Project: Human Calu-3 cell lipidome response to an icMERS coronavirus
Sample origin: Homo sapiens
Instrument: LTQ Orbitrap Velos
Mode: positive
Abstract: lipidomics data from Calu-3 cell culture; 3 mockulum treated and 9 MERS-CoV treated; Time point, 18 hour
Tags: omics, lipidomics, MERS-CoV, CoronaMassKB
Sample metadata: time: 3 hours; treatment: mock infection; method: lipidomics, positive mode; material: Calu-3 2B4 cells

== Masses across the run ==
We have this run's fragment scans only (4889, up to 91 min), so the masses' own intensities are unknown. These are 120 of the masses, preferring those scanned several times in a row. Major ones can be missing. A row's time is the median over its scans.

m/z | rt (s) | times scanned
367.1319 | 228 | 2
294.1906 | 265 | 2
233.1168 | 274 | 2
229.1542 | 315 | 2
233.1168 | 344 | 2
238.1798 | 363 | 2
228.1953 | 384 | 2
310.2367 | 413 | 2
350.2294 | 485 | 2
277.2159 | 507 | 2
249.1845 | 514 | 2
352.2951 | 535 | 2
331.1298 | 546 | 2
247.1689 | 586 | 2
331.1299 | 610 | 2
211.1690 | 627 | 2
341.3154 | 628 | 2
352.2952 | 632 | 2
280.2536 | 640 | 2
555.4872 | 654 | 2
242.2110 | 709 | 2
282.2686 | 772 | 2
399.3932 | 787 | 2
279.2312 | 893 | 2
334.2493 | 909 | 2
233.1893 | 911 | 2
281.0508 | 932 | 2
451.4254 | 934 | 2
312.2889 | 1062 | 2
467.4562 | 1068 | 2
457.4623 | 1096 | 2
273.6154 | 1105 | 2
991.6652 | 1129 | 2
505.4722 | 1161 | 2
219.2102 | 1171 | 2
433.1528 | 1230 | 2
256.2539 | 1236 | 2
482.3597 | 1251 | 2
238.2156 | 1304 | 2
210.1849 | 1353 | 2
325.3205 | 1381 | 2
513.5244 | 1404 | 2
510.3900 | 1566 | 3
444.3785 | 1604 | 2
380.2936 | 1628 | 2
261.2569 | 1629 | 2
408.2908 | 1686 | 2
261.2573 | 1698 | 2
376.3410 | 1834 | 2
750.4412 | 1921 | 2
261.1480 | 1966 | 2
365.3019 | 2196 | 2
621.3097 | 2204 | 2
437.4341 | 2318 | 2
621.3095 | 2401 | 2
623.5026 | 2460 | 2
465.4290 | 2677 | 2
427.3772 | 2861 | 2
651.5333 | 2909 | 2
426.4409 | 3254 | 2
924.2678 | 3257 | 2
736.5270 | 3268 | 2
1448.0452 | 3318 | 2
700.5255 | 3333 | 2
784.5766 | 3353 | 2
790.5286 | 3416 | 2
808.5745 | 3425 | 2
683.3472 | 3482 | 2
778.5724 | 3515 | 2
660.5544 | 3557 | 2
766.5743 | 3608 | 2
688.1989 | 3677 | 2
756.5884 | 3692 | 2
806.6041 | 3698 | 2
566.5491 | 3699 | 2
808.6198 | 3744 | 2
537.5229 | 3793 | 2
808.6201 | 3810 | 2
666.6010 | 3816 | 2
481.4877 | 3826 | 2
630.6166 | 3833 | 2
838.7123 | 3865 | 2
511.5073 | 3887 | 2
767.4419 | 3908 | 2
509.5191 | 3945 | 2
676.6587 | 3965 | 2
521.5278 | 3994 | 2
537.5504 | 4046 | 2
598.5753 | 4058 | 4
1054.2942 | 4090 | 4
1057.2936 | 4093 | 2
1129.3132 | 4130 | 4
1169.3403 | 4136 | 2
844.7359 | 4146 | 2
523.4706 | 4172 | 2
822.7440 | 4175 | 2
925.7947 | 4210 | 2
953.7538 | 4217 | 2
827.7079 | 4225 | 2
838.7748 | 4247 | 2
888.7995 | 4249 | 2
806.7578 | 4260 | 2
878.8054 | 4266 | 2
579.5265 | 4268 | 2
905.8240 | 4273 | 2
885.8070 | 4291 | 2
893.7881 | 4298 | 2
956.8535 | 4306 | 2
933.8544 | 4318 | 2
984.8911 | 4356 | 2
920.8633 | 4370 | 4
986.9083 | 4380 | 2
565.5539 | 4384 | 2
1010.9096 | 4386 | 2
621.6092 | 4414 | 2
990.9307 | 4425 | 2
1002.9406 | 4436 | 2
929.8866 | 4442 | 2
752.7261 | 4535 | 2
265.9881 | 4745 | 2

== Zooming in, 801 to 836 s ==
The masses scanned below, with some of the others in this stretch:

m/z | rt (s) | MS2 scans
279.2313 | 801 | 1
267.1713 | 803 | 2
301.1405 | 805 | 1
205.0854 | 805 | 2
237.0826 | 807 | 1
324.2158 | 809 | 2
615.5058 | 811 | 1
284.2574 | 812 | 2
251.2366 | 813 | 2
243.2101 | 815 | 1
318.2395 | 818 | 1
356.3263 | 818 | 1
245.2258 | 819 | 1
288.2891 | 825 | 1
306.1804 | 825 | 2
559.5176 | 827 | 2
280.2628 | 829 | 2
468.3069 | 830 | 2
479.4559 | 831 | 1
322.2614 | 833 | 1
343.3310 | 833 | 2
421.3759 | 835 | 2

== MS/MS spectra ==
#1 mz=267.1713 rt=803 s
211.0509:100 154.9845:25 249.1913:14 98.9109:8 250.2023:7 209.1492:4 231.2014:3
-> Ion formula C12H28O4P+; adduct and structure open. A better scan would help confirm this. Some main peaks are unassigned, so the spectrum may be mixed.

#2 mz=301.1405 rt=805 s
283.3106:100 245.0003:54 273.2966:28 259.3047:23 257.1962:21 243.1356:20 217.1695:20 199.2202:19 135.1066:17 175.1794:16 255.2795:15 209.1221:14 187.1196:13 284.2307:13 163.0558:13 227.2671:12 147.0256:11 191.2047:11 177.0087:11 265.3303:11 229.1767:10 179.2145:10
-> Tentative composition C16H22NaO4+. A better scan would help confirm this. Some main peaks are unassigned, so the spectrum may be mixed.

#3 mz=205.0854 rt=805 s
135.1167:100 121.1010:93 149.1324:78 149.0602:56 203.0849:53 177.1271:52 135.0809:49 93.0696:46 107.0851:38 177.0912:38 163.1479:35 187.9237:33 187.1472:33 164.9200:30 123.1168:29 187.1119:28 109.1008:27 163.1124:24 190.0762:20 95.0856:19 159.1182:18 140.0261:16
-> Tentative composition C12H13O3+.

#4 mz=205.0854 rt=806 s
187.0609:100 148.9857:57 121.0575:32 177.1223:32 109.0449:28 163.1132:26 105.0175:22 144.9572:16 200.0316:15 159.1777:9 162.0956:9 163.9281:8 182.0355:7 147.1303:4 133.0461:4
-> Ion formula C12H13O3+; adduct and structure open. A better scan would help confirm this. Some main peaks are unassigned, so the spectrum may be mixed.

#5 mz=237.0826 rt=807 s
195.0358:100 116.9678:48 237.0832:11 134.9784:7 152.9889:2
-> Reads as inorganic or metal-containing ion. Estimated probability 0.93.

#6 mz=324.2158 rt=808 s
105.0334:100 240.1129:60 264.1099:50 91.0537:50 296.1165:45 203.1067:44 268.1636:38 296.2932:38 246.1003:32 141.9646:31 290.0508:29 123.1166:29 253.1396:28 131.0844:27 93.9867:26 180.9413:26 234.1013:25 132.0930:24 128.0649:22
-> Tentative composition C18H30NO4+.

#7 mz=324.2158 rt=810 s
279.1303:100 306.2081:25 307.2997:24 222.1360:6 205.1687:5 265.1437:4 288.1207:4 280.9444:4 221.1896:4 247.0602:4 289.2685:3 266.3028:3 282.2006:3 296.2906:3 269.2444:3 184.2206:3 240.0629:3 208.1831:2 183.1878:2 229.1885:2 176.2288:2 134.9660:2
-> Tentative composition C18H30NO4+. Some main peaks are unassigned, so the spectrum may be mixed.

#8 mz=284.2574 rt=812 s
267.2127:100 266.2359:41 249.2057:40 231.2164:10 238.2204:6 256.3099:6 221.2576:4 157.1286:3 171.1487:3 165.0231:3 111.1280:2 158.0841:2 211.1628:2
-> Ion formula C17H34NO2+; adduct and structure open. A better scan would help confirm this. Some main peaks are unassigned, so the spectrum may be mixed.

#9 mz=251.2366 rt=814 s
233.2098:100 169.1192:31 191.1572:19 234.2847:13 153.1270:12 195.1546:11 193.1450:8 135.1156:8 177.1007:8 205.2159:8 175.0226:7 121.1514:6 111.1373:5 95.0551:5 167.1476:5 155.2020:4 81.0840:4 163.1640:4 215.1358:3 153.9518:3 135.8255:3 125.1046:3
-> Ion formula C17H31O+; adduct and structure open. A better scan would help confirm this. Some main peaks are unassigned, so the spectrum may be mixed.

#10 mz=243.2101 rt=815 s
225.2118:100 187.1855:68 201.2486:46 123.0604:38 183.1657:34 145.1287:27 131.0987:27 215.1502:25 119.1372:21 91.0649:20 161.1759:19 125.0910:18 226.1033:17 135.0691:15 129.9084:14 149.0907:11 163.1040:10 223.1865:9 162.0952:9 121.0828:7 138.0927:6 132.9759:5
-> Tentative composition C18H27+. Another ion of the same compound would help confirm this. Some main peaks are unassigned, so the spectrum may be mixed.

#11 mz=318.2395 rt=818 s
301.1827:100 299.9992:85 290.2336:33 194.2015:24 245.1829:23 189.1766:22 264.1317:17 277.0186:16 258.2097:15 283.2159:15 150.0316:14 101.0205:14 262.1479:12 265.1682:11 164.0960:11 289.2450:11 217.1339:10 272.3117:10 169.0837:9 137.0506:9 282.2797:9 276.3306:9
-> Ion formula C18H33NNaO2+; adduct and structure open. Another ion of the same compound would help confirm this. Some main peaks are unassigned, so the spectrum may be mixed.

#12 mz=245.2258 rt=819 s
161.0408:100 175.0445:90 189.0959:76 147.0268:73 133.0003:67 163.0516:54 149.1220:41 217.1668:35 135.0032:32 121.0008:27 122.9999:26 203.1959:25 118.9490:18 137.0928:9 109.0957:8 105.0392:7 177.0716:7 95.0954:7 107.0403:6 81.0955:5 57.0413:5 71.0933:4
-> Ion formula C18H29+; adduct and structure open. A better scan would help confirm this. Some main peaks are unassigned, so the spectrum may be mixed.

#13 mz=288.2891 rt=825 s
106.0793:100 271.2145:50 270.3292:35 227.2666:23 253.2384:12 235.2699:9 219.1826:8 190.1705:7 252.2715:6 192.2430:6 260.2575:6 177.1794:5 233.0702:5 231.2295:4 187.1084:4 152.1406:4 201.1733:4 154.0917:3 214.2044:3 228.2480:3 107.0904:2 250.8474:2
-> Tentative composition C17H38NO2+. Some main peaks are unassigned, so the spectrum may be mixed.

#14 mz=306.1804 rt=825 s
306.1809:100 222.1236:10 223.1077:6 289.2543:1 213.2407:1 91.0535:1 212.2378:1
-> Tentative composition C16H24N3O3+. A better scan would help confirm this. Estimated probability 0.73.
Annotated peaks:
  91.0535: C7H7+
  222.1236: C11H16N3O2+ (loss of C5H8O)
  223.1077: C11H15N2O3+ (loss of C5H9N)
  306.1809: precursor

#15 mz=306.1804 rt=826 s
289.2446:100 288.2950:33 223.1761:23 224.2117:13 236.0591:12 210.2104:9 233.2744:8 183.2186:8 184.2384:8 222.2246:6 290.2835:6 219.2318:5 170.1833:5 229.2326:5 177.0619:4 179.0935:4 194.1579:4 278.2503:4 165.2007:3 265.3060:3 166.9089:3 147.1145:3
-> Tentative composition C16H24N3O3+. A better scan would help confirm this. Some main peaks are unassigned, so the spectrum may be mixed.

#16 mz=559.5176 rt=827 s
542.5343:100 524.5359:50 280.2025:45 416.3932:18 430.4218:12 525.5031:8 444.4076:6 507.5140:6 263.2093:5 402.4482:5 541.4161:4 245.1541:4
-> Tentative composition C36H67N2O2+. A better scan would help confirm this. Some main peaks are unassigned, so the spectrum may be mixed.

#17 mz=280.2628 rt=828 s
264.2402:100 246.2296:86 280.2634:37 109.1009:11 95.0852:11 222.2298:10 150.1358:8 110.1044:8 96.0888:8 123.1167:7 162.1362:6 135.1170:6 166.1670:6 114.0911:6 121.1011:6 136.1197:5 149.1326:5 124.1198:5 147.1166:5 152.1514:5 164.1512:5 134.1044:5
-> Ion formula C18H34NO+; adduct and structure open. A better scan would help confirm this. Some main peaks are unassigned, so the spectrum may be mixed.

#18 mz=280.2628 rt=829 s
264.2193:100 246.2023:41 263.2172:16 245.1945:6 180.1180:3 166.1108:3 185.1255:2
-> Ion formula C18H34NO+; adduct and structure open. A better scan would help confirm this. Some main peaks are unassigned, so the spectrum may be mixed.

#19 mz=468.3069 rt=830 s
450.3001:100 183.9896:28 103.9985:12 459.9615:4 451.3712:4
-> Tentative composition C22H47NO7P+. A better scan would help confirm this.

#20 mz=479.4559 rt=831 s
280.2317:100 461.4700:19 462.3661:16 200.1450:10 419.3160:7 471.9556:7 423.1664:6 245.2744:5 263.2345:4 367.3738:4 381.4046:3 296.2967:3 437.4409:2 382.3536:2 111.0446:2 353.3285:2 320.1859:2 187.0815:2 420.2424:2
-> Tentative composition C30H59N2O2+. A better scan would help confirm this. Some main peaks are unassigned, so the spectrum may be mixed.

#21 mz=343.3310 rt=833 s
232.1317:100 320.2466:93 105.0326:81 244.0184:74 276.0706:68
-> Tentative composition C20H43N2O2+.

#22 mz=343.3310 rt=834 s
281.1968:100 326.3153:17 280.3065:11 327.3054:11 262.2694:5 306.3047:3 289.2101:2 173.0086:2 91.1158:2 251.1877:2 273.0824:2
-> Tentative composition C20H43N2O2+. A better scan would help confirm this. Some main peaks are unassigned, so the spectrum may be mixed.

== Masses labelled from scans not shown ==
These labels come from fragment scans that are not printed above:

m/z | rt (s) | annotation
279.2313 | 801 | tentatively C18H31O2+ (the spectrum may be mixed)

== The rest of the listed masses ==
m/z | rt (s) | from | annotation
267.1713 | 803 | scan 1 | probably C12H28O4P+ (the spectrum may be mixed)
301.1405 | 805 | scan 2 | tentatively C16H22NaO4+ (the spectrum may be mixed)
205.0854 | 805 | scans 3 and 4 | tentatively C12H13O3+
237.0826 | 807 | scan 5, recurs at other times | probably an inorganic or metal-containing ion (perhaps background, or a peak's tail)
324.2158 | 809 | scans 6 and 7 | tentatively C18H30NO4+
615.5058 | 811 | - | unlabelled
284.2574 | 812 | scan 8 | probably C17H34NO2+ (the spectrum may be mixed)
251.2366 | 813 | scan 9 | probably C17H31O+ (the spectrum may be mixed)
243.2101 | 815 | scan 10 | tentatively C18H27+ (the spectrum may be mixed)
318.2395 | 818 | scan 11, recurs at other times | probably C18H33NNaO2+ (the spectrum may be mixed) (perhaps background, or a peak's tail)
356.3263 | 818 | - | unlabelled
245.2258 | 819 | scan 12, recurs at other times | probably C18H29+ (the spectrum may be mixed) (perhaps background, or a peak's tail)
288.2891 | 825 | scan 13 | tentatively C17H38NO2+ (the spectrum may be mixed)
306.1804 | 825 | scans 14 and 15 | tentatively C16H24N3O3+
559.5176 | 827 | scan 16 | tentatively C36H67N2O2+ (the spectrum may be mixed)
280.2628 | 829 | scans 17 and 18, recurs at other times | probably C18H34NO+ (the spectrum may be mixed) (perhaps background, or a peak's tail)
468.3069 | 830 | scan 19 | tentatively C22H47NO7P+
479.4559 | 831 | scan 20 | tentatively C30H59N2O2+ (the spectrum may be mixed)
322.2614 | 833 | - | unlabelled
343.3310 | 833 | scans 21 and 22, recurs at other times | tentatively C20H43N2O2+ (perhaps background, or a peak's tail)
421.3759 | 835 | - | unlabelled